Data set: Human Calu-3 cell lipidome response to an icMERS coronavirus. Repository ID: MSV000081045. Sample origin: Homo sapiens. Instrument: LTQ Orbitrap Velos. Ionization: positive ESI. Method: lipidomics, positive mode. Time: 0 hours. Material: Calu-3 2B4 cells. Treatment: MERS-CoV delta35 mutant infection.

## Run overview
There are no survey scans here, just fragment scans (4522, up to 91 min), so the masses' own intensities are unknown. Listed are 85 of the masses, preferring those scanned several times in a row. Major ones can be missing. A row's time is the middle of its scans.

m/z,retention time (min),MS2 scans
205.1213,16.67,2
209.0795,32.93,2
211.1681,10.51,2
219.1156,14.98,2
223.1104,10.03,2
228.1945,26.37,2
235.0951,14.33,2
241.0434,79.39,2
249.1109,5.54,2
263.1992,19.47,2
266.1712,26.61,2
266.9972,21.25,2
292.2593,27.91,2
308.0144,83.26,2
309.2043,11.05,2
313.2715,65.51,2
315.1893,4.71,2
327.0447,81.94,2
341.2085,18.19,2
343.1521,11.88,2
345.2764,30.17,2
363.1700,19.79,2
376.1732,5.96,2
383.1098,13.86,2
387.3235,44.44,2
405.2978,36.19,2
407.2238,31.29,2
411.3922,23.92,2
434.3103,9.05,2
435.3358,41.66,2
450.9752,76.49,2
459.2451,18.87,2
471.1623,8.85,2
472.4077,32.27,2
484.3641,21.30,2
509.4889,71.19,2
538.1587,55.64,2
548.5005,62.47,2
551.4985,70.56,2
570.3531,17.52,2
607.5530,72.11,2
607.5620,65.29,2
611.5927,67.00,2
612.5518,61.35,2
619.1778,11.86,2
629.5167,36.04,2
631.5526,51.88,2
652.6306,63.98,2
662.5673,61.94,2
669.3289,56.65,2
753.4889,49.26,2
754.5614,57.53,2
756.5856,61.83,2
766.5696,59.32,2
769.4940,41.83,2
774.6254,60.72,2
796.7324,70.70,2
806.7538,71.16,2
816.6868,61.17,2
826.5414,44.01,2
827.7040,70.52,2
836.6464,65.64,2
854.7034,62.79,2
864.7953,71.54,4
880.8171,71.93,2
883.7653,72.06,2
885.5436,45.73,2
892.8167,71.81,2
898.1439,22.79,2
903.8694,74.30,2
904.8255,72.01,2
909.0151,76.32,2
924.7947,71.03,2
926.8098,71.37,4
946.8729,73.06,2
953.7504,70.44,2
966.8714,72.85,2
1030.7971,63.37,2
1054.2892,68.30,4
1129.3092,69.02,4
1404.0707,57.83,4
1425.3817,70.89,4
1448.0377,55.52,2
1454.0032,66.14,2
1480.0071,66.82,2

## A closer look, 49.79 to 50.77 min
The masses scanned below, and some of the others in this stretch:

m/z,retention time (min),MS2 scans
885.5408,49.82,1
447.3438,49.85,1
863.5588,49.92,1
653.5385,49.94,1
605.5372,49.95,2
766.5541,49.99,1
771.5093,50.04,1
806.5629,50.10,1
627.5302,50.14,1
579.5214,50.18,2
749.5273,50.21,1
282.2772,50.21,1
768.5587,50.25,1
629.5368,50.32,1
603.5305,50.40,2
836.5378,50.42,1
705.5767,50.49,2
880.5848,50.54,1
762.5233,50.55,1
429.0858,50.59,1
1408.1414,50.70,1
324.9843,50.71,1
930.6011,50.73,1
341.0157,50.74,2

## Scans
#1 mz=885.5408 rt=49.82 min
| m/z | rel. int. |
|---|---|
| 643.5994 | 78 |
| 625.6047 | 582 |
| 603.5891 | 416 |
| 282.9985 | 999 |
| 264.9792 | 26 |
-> Ion C45H83NaO13P+, likely [M+Na]+ of C45H83O13P; structure open. Class: Glycerophospholipids. This scan alone may not settle the call.

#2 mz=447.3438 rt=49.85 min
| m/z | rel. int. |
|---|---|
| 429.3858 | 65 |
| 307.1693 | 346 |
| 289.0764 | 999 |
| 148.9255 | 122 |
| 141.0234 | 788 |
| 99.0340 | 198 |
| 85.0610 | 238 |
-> Best ion formula, uncertain: C28H47O4+. Much of the strong signal is not assigned to this ion.

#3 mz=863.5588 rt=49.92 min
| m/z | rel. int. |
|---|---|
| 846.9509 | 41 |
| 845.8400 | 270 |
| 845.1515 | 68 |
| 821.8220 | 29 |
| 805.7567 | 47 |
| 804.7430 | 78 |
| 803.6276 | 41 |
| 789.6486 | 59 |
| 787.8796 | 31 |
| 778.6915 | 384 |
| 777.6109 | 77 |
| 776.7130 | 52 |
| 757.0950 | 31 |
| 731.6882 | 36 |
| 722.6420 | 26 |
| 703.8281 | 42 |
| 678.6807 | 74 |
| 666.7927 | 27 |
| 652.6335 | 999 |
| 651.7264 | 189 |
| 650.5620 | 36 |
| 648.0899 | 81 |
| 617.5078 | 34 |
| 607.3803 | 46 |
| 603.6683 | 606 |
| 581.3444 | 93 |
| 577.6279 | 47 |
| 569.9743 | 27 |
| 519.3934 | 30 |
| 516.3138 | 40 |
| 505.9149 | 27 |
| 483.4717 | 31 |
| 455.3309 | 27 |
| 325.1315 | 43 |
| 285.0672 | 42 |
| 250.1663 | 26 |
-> Ion formula C45H84O13P+; adduct and structure open. This ion alone may not settle the call.

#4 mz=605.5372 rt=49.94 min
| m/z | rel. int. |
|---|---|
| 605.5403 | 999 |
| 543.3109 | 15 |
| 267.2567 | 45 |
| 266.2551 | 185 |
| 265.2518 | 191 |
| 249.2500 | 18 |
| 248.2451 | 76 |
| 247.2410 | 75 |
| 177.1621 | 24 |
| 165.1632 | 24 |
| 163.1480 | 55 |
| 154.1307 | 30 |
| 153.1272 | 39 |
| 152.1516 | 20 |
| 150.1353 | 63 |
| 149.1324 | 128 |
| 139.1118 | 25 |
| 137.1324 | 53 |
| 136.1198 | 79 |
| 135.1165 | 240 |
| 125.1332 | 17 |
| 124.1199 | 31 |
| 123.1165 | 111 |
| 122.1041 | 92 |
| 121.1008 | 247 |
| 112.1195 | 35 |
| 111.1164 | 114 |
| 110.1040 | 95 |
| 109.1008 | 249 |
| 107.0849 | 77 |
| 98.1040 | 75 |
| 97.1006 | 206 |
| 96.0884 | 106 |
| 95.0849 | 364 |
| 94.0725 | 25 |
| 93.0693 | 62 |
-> By mass alone: 165.1632 C12H21+, 163.1480 C12H19+, 153.1272 C10H17O+, 149.1324 C11H17+, 139.1118 C9H15O+, 137.1324 C10H17+, 135.1165 C10H15+, 123.1165 C9H15+, 121.1008 C9H13+, 111.1164 C8H15+, 109.1008 C8H13+, 107.0849 C8H11+, 97.1006 C7H13+, 95.0849 C7H11+, 93.0693 C7H9+. Tentative formulas, best first: C41H69N2O+ 0.13. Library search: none.

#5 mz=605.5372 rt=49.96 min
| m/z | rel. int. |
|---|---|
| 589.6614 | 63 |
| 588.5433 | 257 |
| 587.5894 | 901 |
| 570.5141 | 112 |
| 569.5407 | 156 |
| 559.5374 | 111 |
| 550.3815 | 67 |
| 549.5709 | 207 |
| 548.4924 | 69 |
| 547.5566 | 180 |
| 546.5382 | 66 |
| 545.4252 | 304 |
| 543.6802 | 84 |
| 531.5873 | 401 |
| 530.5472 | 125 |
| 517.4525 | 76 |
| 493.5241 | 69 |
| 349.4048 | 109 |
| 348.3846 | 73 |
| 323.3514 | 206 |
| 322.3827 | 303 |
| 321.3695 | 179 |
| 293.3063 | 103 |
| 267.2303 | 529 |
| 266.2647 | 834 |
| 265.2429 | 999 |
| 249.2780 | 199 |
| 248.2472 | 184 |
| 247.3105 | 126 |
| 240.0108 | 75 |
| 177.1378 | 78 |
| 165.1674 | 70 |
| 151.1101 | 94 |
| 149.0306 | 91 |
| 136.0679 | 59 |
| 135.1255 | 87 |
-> Best ion formula, uncertain: C39H71O4+. The selected precursor is its M+2 isotope peak.

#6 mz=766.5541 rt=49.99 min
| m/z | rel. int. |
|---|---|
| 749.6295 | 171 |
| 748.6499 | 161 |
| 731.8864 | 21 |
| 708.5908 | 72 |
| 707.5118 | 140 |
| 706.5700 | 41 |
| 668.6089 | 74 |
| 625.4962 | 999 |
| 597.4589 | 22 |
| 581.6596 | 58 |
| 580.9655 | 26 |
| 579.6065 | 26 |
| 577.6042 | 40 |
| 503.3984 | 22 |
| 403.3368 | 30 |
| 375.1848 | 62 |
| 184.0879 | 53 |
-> Best ion formula, uncertain: C40H81NO10P+.
Peak formulas, by exact mass:
- 625.4962 C37H70O5P+

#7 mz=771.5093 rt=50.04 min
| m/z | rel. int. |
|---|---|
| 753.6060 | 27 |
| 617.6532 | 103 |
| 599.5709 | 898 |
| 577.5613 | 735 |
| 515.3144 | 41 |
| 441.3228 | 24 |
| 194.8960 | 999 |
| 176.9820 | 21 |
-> Best ion formula, uncertain: C40H77NaO10P+. This ion alone may not settle the call. Much of the strong signal is not assigned to this ion.

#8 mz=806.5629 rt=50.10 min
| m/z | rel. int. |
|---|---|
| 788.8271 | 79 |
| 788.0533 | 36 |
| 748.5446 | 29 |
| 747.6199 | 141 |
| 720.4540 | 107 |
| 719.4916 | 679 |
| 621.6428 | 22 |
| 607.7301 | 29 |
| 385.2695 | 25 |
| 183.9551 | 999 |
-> Best ion formula, uncertain: C46H81NO8P+. This scan alone may not settle the call.

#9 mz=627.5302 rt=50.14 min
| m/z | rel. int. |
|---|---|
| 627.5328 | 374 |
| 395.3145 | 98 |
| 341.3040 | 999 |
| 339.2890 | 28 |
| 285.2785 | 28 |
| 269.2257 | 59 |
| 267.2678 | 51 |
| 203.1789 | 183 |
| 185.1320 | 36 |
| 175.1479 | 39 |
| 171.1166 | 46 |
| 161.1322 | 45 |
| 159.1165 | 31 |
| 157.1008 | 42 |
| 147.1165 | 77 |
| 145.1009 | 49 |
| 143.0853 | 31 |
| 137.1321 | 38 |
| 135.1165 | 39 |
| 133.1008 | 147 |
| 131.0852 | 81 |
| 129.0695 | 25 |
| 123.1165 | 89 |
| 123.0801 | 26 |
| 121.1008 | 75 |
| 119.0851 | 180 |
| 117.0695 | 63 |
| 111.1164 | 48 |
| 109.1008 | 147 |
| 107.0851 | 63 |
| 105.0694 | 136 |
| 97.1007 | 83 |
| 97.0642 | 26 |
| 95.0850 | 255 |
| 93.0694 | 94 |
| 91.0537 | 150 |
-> Best ion formula, uncertain: C41H71O4+.
Peak formulas, by exact mass:
- 91.0537 C7H7+
- 93.0694 C7H9+
- 95.0850 C7H11+
- 97.1007 C7H13+
- 105.0694 C8H9+
- 107.0851 C8H11+
- 109.1008 C8H13+
- 111.1164 C8H15+
- 117.0695 C9H9+
- 119.0851 C9H11+
- 121.1008 C9H13+
- 123.1165 C9H15+
- 131.0852 C10H11+
- 133.1008 C10H13+
- 145.1009 C11H13+
- 147.1165 C11H15+
- 157.1008 C12H13+
- 161.1322 C12H17+
- 171.1166 C13H15+
- 203.1789 C15H23+
- 267.2678 C18H35O+
- 269.2257 C20H29+
- 341.3040 C21H41O3+
- 395.3145 C24H43O4+
- 627.5328 C41H71O4+ precursor

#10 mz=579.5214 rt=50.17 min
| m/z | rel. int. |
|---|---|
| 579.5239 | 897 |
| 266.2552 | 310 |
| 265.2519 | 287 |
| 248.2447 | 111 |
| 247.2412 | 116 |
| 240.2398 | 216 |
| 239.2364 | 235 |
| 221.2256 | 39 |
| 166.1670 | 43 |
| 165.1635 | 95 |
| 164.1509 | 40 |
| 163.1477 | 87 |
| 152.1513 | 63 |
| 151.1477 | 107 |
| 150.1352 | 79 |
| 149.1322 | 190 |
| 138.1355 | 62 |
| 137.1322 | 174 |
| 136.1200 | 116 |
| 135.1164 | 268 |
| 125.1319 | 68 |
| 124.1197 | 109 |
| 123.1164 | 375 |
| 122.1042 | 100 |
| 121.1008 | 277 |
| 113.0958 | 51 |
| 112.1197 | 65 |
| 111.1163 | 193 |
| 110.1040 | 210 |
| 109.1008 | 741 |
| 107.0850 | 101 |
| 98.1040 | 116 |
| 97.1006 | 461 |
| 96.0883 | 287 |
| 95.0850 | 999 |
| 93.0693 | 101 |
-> By mass alone: 165.1635 C12H21+, 163.1477 C12H19+, 151.1477 C11H19+, 149.1322 C11H17+, 137.1322 C10H17+, 135.1164 C10H15+, 125.1319 C9H17+, 123.1164 C9H15+, 121.1008 C9H13+, 113.0958 C7H13O+, 111.1163 C8H15+, 109.1008 C8H13+, 107.0850 C8H11+, 97.1006 C7H13+, 95.0850 C7H11+, 93.0693 C7H9+. Tentative formulas, best first: C39H67N2O+ 0.14. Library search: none.

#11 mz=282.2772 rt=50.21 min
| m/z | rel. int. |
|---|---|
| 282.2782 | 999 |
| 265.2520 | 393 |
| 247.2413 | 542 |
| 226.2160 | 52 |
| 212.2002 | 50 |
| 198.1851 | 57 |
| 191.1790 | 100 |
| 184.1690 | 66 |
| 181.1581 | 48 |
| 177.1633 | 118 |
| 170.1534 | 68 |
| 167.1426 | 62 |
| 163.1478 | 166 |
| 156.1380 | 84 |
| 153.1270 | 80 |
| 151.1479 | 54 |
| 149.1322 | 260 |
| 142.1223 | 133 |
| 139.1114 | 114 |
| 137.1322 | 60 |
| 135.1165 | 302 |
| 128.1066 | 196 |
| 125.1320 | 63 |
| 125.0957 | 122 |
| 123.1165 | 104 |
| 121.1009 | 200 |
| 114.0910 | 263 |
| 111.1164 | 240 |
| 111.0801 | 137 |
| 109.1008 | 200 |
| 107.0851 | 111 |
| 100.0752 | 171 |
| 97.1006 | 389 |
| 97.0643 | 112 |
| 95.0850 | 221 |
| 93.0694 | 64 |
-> C18H35NO, seen as [M+H]+: FA 18:1 amide. Belongs to fatty acid amide.
Peak formulas, by exact mass:
- 93.0694 C7H9+
- 95.0850 C7H11+
- 97.0643 C6H9O+
- 97.1006 C7H13+
- 100.0752 C5H10NO+
- 107.0851 C8H11+
- 109.1008 C8H13+
- 111.0801 C7H11O+
- 111.1164 C8H15+
- 114.0910 C6H12NO+
- 121.1009 C9H13+
- 123.1165 C9H15+
- 125.0957 C8H13O+
- 125.1320 C9H17+
- 128.1066 C7H14NO+
- 135.1165 C10H15+
- 137.1322 C10H17+
- 139.1114 C9H15O+
- 142.1223 C8H16NO+
- 149.1322 C11H17+
- 151.1479 C11H19+
- 153.1270 C10H17O+
- 156.1380 C9H18NO+
- 167.1426 C11H19O+
- 170.1534 C10H20NO+
- 181.1581 C12H21O+
- 184.1690 C11H22NO+
- 198.1851 C12H24NO+
- 212.2002 C13H26NO+
- 226.2160 C14H28NO+
- 247.2413 C18H31+
- 265.2520 C18H33O+
- 282.2782 C18H36NO+ precursor

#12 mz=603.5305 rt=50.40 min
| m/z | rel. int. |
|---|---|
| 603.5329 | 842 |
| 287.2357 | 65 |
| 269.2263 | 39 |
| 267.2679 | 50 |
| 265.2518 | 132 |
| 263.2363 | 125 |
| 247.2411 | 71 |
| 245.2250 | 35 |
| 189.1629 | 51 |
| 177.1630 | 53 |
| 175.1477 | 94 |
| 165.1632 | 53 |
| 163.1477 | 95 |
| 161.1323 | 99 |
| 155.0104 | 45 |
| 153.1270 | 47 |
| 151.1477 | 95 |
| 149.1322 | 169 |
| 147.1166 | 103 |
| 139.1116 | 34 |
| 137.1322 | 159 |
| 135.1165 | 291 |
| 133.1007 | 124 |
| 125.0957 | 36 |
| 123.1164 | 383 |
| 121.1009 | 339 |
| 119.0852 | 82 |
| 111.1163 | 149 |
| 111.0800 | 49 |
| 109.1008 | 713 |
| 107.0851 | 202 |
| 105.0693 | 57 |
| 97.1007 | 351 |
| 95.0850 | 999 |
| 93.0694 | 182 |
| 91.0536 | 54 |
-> Ion C39H71O4+, likely [M+H-H2O]+ of C39H72O5; structure open. Class: Glycerolipids.
Peak formulas, by exact mass:
- 91.0536 C7H7+
- 93.0694 C7H9+
- 95.0850 C7H11+
- 97.1007 C7H13+
- 105.0693 C8H9+
- 107.0851 C8H11+
- 109.1008 C8H13+
- 111.0800 C7H11O+
- 111.1163 C8H15+
- 119.0852 C9H11+
- 121.1009 C9H13+
- 123.1164 C9H15+
- 133.1007 C10H13+
- 135.1165 C10H15+
- 137.1322 C10H17+
- 147.1166 C11H15+
- 149.1322 C11H17+
- 151.1477 C11H19+
- 153.1270 C10H17O+
- 161.1323 C12H17+
- 163.1477 C12H19+
- 165.1632 C12H21+
- 175.1477 C13H19+
- 177.1630 C13H21+
- 189.1629 C14H21+
- 247.2411 C18H31+
- 263.2363 C18H31O+
- 265.2518 C18H33O+
- 267.2679 C18H35O+
- 287.2357 C20H31O+
- 603.5329 C39H71O4+ precursor

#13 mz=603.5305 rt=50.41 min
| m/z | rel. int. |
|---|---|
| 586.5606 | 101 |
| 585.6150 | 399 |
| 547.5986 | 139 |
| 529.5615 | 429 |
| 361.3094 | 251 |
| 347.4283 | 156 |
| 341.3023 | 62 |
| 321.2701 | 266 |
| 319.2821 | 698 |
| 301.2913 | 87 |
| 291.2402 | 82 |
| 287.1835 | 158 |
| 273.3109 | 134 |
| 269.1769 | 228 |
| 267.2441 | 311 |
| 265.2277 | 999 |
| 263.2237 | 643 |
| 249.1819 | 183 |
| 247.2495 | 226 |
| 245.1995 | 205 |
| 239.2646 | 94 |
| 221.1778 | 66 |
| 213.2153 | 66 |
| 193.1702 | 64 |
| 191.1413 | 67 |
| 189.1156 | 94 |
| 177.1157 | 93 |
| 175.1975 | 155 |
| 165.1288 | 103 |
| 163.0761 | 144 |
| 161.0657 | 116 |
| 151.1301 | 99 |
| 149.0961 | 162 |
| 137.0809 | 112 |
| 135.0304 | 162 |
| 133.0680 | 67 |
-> Ion formula C39H71O4+; adduct and structure open. This scan alone may not settle the call.

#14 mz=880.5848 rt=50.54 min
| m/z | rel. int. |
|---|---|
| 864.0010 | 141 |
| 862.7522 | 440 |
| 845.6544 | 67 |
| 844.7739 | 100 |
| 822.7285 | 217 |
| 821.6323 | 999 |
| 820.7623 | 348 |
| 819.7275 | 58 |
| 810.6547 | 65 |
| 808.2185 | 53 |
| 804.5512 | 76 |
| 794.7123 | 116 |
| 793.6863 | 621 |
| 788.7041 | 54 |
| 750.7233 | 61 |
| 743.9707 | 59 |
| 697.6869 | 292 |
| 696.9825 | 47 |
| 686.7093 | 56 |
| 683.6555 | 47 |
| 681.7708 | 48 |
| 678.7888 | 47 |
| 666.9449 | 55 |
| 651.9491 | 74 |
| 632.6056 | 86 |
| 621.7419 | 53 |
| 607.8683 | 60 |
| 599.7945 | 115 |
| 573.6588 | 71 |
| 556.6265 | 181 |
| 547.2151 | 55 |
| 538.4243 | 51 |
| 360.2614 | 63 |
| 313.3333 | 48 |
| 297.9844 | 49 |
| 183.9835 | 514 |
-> Best ion formula, uncertain: C45H87NO13P+. Much of the strong signal is not assigned to this ion.

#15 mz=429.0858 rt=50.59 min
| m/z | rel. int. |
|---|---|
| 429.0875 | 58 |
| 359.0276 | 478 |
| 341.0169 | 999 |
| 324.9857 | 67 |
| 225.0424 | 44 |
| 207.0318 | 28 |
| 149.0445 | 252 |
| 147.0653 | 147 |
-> Likely siloxane background ion.

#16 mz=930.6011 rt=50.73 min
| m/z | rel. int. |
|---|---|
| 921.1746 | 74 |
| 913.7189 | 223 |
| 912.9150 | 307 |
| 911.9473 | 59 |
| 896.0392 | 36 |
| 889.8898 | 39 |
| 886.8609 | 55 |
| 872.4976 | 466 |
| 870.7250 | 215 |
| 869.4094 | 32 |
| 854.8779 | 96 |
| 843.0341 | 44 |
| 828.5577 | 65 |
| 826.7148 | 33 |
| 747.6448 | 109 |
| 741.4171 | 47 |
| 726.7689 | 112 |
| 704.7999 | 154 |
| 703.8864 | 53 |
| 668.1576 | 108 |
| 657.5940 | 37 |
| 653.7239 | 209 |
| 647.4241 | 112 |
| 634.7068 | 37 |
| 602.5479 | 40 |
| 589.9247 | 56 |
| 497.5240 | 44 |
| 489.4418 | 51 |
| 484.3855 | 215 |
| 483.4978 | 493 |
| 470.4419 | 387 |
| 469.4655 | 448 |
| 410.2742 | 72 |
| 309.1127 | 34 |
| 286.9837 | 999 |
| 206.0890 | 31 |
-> Best ion formula, uncertain: C49H89NO13P+. This scan alone may not settle the call.

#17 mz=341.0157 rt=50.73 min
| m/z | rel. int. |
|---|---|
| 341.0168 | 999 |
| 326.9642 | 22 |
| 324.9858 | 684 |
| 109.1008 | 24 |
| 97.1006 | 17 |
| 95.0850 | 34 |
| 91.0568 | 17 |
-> Tentative formulas, best first: C14H14ClN2O2S2+ 0.36; C10H15O9P2+ 0.25; C10H13O11S+ 0.11. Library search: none.

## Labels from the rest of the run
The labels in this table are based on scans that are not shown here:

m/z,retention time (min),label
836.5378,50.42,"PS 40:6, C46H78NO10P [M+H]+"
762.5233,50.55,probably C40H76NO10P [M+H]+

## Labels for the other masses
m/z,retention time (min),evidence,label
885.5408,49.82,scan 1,probably C45H83O13P [M+Na]+
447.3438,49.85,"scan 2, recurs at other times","tentatively C28H47O4+ (the spectrum may be mixed) (perhaps background, or a peak's tail)"
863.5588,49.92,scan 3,probably C45H84O13P+
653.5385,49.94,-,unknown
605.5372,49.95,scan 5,perhaps an isotope peak of C39H71O4+
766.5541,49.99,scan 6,tentatively C40H81NO10P+
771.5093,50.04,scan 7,tentatively C40H77NaO10P+ (the spectrum may be mixed)
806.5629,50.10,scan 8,tentatively C46H81NO8P+
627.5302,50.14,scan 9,tentatively C41H71O4+
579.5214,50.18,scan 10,unknown
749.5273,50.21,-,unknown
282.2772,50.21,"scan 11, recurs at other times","putatively FA 18:1 amide, C18H35NO [M+H]+, usually a lab contaminant (perhaps background, or a peak's tail)"
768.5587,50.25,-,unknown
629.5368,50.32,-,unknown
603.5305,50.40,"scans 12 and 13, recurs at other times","probably C39H72O5 [M+H-H2O]+ (perhaps background, or a peak's tail)"
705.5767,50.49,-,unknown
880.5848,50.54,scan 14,tentatively C45H87NO13P+ (the spectrum may be mixed)
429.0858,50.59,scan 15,probably a siloxane background ion
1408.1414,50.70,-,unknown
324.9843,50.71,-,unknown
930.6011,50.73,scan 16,tentatively C49H89NO13P+
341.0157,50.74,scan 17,unknown